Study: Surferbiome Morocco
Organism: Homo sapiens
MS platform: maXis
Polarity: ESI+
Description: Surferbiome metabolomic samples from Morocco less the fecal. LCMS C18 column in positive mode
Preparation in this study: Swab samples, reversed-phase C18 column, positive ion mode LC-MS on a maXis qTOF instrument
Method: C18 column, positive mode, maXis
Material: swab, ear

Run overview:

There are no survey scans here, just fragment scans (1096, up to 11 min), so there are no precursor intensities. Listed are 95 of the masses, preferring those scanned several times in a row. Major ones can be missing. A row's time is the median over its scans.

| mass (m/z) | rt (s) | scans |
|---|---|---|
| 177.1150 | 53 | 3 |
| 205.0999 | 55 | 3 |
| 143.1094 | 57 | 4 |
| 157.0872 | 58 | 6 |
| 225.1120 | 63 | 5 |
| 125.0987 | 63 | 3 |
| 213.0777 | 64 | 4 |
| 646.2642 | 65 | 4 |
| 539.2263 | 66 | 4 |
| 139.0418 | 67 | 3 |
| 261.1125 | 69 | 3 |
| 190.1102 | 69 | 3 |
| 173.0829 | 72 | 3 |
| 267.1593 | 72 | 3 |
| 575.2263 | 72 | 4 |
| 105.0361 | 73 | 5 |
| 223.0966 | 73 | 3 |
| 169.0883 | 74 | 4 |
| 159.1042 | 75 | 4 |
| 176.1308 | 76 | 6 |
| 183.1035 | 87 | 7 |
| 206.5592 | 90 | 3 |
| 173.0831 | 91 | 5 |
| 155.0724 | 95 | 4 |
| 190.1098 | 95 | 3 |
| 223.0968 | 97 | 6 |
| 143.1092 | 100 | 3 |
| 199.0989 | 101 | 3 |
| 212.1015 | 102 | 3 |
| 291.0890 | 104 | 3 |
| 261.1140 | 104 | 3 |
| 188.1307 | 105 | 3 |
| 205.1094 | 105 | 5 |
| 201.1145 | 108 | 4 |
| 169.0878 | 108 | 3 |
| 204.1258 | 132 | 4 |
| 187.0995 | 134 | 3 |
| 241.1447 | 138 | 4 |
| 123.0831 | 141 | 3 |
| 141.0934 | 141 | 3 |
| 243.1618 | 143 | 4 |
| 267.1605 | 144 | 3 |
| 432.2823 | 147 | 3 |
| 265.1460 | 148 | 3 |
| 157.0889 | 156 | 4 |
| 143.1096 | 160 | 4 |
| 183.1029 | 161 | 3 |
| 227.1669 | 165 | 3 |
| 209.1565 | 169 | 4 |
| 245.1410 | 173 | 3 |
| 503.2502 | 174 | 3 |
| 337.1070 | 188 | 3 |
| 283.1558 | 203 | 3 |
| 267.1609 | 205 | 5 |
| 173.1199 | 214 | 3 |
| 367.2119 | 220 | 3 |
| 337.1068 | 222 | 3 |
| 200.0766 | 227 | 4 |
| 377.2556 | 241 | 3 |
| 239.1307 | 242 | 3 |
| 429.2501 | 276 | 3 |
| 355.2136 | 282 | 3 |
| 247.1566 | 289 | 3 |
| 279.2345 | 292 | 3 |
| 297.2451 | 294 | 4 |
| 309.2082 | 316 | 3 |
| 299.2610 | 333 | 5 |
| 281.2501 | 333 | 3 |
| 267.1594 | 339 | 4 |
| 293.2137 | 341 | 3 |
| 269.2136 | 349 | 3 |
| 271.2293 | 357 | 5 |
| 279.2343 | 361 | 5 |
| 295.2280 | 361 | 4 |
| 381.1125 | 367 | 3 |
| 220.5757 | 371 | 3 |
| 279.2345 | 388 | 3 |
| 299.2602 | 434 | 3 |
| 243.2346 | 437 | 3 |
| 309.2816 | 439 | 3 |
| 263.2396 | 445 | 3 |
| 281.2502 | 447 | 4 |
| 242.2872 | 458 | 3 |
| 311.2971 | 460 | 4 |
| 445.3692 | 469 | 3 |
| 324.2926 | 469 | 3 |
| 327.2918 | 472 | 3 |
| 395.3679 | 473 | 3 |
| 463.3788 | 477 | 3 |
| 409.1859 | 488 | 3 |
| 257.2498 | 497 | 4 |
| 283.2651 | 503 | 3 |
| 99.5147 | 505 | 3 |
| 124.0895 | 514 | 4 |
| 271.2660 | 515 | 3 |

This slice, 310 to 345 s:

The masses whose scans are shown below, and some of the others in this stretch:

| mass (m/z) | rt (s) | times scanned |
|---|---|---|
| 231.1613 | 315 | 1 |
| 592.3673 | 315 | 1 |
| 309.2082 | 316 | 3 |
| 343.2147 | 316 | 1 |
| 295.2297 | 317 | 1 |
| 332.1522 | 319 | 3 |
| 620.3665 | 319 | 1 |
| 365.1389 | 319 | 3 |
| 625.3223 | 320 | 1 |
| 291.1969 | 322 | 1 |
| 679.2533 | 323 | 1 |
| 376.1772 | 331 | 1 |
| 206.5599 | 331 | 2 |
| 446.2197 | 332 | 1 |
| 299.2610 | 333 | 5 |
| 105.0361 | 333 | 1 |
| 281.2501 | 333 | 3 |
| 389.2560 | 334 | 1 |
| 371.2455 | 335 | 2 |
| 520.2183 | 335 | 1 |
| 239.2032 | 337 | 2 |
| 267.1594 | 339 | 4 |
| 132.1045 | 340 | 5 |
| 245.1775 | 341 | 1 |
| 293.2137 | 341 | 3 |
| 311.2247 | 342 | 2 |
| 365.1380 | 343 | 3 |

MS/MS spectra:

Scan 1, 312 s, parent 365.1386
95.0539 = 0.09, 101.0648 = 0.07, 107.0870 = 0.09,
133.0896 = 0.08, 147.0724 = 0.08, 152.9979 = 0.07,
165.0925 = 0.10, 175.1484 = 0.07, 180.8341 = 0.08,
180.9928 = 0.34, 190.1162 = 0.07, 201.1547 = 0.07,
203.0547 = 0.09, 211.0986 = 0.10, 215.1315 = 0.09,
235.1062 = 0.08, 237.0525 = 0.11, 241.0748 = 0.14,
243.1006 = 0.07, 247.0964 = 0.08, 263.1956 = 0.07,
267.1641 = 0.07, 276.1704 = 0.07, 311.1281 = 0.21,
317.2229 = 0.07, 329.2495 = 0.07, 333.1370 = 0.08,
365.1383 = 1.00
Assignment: Composition C20H22NaO5+; not identified further. This ion alone may not settle the call.

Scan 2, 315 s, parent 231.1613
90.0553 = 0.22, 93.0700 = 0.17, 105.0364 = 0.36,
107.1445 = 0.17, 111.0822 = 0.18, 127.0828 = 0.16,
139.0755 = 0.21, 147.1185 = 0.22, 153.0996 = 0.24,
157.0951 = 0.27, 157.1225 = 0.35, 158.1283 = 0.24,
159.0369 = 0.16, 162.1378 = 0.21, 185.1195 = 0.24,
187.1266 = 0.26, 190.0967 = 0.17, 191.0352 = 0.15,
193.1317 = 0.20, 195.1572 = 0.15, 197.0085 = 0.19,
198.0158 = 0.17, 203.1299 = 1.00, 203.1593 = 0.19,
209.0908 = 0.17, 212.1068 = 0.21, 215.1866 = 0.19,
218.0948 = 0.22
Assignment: Tentative composition C12H23O4+. Some main peaks are unassigned, so the spectrum may be mixed.

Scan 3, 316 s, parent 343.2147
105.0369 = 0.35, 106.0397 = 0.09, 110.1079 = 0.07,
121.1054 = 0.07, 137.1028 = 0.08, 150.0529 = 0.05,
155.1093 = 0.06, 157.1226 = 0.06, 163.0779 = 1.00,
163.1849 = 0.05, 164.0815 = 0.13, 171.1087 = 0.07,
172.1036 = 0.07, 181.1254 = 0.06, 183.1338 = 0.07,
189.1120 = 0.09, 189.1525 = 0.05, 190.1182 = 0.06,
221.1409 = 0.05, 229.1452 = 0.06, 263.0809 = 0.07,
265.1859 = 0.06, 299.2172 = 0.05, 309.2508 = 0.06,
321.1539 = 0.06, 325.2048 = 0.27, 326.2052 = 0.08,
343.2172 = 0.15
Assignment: Mass differences fit H2O to 325.2048. Low-mass fragments fit 155.1093 C9H15O2+.

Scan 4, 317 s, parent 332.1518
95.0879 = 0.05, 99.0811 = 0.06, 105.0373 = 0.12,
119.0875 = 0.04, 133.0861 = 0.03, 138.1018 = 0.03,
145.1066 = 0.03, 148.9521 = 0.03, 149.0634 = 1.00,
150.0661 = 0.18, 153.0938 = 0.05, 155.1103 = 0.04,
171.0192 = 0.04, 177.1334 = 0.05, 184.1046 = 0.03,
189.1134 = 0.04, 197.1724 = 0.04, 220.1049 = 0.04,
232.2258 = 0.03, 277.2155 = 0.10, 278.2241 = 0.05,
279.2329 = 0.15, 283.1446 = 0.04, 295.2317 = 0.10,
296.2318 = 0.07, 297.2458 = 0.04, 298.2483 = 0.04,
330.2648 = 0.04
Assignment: Tentative composition C18H22NO5+. This scan alone may not settle the call. Some main peaks are unassigned, so the spectrum may be mixed.

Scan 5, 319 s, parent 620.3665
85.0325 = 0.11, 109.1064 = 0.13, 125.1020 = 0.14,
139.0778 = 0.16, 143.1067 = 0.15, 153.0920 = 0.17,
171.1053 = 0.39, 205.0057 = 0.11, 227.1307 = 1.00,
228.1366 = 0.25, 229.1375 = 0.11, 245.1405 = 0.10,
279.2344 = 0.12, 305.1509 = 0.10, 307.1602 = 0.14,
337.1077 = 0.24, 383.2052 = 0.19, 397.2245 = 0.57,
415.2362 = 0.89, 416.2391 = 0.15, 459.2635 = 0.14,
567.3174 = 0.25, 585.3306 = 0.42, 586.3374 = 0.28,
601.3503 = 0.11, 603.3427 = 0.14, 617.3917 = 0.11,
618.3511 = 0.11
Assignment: Composition C30H54NO12+; not identified further. This scan alone may not settle the call.
Annotated peaks:
139.0778 = C8H11O2+
143.1067 = C8H15O2+
153.0920 = C9H13O2+
227.1307 = C12H19O4+
245.1405 = C12H21O5+
279.2344 = C18H31O2+
397.2245 = C21H33O7+
415.2362 = C21H35O8+
459.2635 = C23H39O9+
567.3174 = C30H47O10+ loss of 2 H2O + NH3
585.3306 = C30H49O11+ loss of H2O + NH3
603.3427 = C30H51O12+ loss of NH3

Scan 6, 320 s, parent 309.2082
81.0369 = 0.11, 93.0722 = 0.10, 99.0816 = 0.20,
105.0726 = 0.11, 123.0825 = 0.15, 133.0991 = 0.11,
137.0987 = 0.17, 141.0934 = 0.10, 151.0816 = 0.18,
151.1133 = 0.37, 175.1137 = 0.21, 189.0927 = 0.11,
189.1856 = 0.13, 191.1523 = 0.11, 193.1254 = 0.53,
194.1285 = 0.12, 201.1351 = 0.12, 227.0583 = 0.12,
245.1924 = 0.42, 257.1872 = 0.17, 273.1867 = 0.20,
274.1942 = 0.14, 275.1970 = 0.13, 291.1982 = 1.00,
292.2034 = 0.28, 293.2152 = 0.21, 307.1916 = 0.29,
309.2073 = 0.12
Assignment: Composition C18H29O4+; not identified further.
Annotated peaks:
93.0722 = C7H9+
99.0816 = C6H11O+
123.0825 = C8H11O+
137.0987 = C9H13O+
141.0934 = C8H13O2+
151.1133 = C10H15O+
175.1137 = C12H15O+
189.1856 = C11H25O2+
193.1254 = C12H17O2+
245.1924 = C17H25O+ loss of CH2O2 + H2O
273.1867 = C18H25O2+ loss of 2 H2O
291.1982 = C18H27O3+ loss of H2O
309.2073 = precursor

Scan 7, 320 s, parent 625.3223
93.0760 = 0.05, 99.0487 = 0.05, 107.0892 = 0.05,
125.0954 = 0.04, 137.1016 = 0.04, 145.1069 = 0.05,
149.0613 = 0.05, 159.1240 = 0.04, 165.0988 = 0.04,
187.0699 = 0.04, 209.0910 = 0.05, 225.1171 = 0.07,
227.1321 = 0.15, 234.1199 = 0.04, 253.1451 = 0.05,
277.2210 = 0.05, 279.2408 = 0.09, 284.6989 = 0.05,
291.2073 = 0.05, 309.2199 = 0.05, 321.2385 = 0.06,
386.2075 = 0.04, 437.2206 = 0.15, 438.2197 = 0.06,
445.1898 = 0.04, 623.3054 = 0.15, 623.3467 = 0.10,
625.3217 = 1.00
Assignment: Composition C30H50NaO12+; not identified further. This ion alone may not settle the call.

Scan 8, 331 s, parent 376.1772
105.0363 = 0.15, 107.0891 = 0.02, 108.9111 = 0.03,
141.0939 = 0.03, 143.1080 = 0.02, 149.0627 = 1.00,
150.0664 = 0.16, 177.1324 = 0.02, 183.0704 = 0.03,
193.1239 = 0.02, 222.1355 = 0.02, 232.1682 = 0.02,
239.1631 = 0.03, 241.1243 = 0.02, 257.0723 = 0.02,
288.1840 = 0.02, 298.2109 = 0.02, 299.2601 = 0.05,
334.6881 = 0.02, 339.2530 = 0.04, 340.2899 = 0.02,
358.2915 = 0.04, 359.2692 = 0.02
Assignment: Tentative composition C20H26NO6+. This ion alone may not settle the call.
Annotated peaks:
149.0627 = C9H9O2+

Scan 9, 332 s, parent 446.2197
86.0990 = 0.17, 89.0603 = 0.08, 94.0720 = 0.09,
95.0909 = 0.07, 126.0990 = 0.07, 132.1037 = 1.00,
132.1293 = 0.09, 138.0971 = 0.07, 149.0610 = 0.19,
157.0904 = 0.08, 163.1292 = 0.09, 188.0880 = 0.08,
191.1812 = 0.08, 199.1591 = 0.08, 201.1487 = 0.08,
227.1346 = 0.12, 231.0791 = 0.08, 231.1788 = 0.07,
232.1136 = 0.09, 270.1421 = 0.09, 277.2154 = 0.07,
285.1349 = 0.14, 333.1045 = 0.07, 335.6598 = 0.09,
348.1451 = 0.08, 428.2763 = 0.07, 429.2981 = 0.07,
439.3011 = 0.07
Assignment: Low-mass fragments fit 89.0603 C4H9O2+.

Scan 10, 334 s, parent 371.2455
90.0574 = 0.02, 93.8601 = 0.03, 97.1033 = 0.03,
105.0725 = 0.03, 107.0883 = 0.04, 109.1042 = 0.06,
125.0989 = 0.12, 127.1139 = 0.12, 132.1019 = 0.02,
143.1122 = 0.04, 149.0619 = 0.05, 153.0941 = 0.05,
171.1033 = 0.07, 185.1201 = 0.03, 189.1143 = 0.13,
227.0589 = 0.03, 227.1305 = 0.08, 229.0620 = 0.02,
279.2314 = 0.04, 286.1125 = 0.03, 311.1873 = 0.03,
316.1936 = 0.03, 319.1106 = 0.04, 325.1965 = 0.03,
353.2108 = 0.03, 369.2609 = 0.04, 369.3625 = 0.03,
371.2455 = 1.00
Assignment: Tentative composition C20H35O6+. This ion alone may not settle the call.

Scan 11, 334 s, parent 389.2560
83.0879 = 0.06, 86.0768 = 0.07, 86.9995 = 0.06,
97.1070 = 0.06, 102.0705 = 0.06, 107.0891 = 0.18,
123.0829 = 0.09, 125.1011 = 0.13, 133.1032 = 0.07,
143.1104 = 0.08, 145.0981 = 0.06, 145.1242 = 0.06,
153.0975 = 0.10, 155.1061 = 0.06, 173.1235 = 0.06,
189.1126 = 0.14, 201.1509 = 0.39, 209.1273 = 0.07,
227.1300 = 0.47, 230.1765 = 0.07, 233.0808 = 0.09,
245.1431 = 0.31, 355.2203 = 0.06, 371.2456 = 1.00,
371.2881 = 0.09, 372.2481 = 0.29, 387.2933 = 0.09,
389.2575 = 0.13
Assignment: Tentative composition C20H37O7+.
Annotated peaks:
83.0879 = C6H11+
123.0829 = C8H11O+
133.1032 = C10H13+
145.1242 = C8H17O2+
189.1126 = C9H17O4+
201.1509 = C11H21O3+
227.1300 = C12H19O4+
245.1431 = C12H21O5+
371.2456 = C20H35O6+ loss of H2O
389.2575 = precursor

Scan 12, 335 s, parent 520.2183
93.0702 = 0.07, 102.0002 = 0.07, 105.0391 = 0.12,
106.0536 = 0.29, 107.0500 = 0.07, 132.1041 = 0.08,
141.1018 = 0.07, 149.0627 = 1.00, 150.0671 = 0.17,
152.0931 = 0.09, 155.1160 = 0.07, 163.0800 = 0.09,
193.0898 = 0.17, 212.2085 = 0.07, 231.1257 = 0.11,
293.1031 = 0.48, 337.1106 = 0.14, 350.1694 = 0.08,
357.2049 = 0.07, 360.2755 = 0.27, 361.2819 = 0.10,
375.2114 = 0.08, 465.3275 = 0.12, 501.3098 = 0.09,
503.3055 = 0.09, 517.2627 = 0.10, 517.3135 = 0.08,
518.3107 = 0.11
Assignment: Ion C26H34NO10+, likely [M+NH4]+ of C26H30O10; structure open. Class: Benzene and substituted derivatives. This scan alone may not settle the call.
Possible structures for C26H30O10 [M+NH4]+ (probability):
19% O=C(CCC(=O)OCCOCCOC(=O)c1ccccc1)OCCOCCOC(=O)c1ccccc1 (in silico)
81% something else
Annotated peaks:
93.0702 = C7H9+
107.0500 = C7H7O+
149.0627 = C9H9O2+
152.0931 = C5H14NO4+
231.1257 = C11H19O5+
293.1031 = C15H17O6+

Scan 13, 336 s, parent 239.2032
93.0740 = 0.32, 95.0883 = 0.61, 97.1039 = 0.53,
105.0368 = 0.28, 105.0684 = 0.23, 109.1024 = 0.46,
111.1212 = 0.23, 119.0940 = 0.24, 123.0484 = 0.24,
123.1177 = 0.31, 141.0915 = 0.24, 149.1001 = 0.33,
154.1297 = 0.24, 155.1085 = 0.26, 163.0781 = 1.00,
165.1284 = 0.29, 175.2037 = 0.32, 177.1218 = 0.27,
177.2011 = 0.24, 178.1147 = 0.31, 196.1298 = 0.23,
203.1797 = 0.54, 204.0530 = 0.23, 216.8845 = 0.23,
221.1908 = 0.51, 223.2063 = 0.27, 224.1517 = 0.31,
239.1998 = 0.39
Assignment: Tentative composition C15H27O2+. Some main peaks are unassigned, so the spectrum may be mixed.

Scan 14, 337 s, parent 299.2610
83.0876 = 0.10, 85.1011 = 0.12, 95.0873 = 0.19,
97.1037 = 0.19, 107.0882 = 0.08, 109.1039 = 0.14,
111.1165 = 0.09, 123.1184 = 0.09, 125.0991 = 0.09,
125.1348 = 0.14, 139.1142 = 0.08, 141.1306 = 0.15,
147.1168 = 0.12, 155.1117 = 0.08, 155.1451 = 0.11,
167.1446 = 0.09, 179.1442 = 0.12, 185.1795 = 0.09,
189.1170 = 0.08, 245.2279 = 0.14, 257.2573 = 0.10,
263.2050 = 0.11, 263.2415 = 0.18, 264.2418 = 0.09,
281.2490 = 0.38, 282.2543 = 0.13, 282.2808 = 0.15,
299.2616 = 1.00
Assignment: Composition C18H35O3+; not identified further.
Annotated peaks:
83.0876 = C6H11+
85.1011 = C6H13+
95.0873 = C7H11+
97.1037 = C7H13+
107.0882 = C8H11+
109.1039 = C8H13+
111.1165 = C8H15+
123.1184 = C9H15+
125.1348 = C9H17+
139.1142 = C9H15O+
147.1168 = C11H15+
155.1451 = C10H19O+
167.1446 = C11H19O+
245.2279 = C18H29+ loss of 3 H2O
263.2415 = C18H31O+ loss of 2 H2O
281.2490 = C18H33O2+ loss of H2O
299.2616 = precursor

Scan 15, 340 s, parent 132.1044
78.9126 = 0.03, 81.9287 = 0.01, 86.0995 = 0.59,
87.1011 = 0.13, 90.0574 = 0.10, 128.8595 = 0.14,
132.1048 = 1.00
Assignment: Mass differences fit C3H6 to 90.0574, CH2O2 to 86.0995. Low-mass fragments fit 90.0574 C3H8NO2+.

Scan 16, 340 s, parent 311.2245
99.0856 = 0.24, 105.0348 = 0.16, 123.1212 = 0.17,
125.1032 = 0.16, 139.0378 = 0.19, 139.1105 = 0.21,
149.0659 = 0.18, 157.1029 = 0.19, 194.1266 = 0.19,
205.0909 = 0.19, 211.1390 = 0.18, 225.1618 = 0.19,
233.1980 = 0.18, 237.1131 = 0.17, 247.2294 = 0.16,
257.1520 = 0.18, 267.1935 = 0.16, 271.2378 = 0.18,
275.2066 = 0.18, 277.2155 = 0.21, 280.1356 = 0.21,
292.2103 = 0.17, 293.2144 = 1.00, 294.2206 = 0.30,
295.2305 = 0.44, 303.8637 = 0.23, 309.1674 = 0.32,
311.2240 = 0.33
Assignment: Tentative composition C18H31O4+. Some main peaks are unassigned, so the spectrum may be mixed.

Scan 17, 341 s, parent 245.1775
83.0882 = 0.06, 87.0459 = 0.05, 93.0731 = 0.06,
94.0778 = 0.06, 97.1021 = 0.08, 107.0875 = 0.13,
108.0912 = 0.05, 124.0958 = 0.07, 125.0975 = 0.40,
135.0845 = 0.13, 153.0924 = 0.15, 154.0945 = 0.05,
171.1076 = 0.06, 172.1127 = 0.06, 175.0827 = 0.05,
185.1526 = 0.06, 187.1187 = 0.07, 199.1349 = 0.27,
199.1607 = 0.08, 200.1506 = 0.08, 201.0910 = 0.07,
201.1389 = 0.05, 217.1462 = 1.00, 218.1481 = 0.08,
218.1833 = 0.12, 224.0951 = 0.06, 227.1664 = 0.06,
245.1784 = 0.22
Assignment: [M+H]+ of C13H24O4; best candidate, uncertain: Diethyl azelate, CCOC(=O)CCCCCCCC(=O)OCC. Class: Fatty Acyls.
Possible structures for C13H24O4 [M+H]+ (probability):
60% Diethyl azelate, CCOC(=O)CCCCCCCC(=O)OCC
3% diethyl 2-methyloctanedioate, CCOC(=O)CCCCCC(C)C(=O)OCC
37% something else
Annotated peaks:
87.0459 = C4H7O2+
97.1021 = C7H13+
107.0875 = C8H11+
125.0975 = C8H13O+
199.1349 = C11H19O3+ loss of C2H6O
217.1462 = C11H21O4+ loss of C2H4
227.1664 = C13H23O3+ loss of H2O
245.1784 = precursor

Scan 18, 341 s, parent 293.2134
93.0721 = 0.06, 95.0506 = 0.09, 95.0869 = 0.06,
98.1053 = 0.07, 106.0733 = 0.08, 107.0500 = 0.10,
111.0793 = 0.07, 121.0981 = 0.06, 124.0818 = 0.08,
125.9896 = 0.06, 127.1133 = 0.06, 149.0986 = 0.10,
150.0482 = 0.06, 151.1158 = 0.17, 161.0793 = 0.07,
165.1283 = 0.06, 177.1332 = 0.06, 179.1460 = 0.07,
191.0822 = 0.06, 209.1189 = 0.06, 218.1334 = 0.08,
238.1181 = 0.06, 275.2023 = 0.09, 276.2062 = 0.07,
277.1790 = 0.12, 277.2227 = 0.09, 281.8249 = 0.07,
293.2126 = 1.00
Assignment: Tentative composition C18H29O3+.

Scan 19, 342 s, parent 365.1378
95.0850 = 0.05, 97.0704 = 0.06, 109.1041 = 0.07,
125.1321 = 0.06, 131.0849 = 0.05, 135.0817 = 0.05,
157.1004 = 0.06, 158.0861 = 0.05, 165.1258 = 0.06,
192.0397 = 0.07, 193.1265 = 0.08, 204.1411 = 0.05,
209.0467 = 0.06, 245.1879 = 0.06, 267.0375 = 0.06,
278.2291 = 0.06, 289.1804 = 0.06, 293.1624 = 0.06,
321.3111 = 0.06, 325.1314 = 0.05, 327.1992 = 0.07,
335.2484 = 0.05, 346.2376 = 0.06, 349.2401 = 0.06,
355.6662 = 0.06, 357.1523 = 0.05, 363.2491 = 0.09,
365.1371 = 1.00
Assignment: Composition C20H22NaO5+; not identified further. This ion alone may not settle the call.

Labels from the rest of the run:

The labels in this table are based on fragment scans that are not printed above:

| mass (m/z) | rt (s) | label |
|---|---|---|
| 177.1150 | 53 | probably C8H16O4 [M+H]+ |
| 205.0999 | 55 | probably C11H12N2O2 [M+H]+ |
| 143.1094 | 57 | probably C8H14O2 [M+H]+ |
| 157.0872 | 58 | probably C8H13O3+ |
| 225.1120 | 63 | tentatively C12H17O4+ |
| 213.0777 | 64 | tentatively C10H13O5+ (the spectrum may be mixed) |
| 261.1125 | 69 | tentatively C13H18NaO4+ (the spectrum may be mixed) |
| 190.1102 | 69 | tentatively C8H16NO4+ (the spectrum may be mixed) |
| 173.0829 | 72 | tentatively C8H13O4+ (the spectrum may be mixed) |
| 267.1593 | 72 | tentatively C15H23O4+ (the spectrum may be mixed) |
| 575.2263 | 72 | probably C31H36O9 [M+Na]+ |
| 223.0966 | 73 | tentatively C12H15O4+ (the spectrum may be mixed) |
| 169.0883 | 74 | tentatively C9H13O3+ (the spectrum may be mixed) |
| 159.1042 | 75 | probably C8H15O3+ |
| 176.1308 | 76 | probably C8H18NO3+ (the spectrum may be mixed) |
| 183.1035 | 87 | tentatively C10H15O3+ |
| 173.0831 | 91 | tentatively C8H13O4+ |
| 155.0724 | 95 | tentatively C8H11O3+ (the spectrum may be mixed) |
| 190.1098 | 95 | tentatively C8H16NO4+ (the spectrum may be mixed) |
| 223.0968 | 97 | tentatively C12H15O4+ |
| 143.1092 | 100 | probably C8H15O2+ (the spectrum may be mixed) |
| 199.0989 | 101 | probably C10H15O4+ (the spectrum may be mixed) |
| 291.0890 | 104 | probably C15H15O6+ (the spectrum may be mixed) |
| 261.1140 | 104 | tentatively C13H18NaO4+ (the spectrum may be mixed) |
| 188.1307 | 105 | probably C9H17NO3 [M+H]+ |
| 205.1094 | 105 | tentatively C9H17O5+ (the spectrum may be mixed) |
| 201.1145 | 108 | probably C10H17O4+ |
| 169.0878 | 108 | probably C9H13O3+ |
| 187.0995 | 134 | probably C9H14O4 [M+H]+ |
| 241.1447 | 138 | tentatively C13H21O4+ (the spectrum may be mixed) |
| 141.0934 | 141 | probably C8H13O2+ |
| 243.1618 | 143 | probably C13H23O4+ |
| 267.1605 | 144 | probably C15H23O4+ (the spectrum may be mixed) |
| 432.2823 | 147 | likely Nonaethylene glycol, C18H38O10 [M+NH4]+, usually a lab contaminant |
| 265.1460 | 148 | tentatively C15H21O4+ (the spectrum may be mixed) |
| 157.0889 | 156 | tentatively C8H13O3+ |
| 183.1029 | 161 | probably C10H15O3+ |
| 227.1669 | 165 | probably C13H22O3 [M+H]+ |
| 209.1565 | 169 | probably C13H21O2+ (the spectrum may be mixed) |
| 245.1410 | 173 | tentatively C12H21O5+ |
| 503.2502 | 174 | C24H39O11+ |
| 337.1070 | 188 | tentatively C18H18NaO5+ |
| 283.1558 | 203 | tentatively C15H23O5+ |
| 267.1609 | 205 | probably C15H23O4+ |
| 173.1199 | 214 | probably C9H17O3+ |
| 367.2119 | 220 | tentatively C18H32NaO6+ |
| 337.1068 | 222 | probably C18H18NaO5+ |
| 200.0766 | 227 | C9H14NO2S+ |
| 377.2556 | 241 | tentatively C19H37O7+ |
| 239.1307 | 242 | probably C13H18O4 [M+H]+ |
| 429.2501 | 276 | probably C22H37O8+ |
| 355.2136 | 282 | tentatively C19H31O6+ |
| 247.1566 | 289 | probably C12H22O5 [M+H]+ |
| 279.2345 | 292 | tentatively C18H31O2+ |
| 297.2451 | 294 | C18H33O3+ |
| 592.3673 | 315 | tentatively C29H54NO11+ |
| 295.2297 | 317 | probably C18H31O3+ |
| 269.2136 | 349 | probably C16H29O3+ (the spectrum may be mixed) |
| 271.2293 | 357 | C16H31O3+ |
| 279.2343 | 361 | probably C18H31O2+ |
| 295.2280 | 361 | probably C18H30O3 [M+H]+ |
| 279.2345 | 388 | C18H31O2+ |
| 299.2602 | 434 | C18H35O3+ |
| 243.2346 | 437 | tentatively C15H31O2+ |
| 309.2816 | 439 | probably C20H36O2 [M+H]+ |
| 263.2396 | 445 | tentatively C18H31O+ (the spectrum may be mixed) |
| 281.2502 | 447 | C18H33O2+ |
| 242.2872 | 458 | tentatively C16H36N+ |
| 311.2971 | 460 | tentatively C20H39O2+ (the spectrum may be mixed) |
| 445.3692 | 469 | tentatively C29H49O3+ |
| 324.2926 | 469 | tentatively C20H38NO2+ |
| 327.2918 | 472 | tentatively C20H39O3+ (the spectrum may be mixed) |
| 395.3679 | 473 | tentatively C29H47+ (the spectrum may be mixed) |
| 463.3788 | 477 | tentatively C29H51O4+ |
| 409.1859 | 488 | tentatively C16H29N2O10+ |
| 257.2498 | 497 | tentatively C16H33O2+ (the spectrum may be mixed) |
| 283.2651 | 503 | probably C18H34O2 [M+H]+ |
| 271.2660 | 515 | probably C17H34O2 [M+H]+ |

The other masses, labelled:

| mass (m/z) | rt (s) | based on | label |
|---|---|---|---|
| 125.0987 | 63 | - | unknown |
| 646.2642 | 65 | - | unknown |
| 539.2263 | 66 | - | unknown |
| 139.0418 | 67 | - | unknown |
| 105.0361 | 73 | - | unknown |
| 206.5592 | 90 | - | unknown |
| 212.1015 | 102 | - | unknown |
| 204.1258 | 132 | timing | probably [M+NH4]+ of the molecule that gives 187.0995 (C9H14O4) |
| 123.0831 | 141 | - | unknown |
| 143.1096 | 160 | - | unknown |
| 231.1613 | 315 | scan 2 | tentatively C12H23O4+ (the spectrum may be mixed) |
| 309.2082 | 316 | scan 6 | C18H29O4+ |
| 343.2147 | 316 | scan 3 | unknown |
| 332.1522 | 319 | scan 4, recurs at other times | tentatively C18H22NO5+ (the spectrum may be mixed) (perhaps background, or a peak's tail) |
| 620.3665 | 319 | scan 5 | probably C30H54NO12+ |
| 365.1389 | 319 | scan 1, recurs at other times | probably C20H22NaO5+ (perhaps background, or a peak's tail) |
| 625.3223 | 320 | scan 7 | probably C30H50NaO12+ |
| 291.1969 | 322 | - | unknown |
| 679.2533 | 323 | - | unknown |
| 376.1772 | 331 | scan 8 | tentatively C20H26NO6+ |
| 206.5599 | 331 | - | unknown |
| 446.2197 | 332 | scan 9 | unknown |
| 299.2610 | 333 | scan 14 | C18H35O3+ |
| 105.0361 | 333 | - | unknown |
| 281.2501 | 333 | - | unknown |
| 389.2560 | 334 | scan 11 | tentatively C20H37O7+ |
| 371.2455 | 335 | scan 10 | tentatively C20H35O6+ |
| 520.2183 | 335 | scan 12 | probably C26H30O10 [M+NH4]+ |
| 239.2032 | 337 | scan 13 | tentatively C15H27O2+ (the spectrum may be mixed) |
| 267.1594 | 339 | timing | probably [M+Na]+ of the molecule that gives 245.1775 (tentatively Diethyl azelate), usually a lab contaminant |
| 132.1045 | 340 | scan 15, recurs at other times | unknown (perhaps background, or a peak's tail) |
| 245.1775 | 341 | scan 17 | tentatively Diethyl azelate, C13H24O4 [M+H]+, usually a lab contaminant |
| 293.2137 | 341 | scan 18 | tentatively C18H29O3+ |
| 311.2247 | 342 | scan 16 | tentatively C18H31O4+ (the spectrum may be mixed) |
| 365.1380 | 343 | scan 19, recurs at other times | probably C20H22NaO5+ (perhaps background, or a peak's tail) |
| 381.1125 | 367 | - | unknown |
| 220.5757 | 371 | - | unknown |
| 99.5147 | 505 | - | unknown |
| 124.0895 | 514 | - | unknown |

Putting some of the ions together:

- At 134 s, 2 masses probably come from one molecule, C9H14O4: 187.0995 [M+H]+ and 204.1258 [M+NH4]+.
- At 341 s, 2 masses probably come from one molecule, tentatively Diethyl azelate (C13H24O4), usually a lab contaminant: 245.1775 [M+H]+ and 267.1594 [M+Na]+.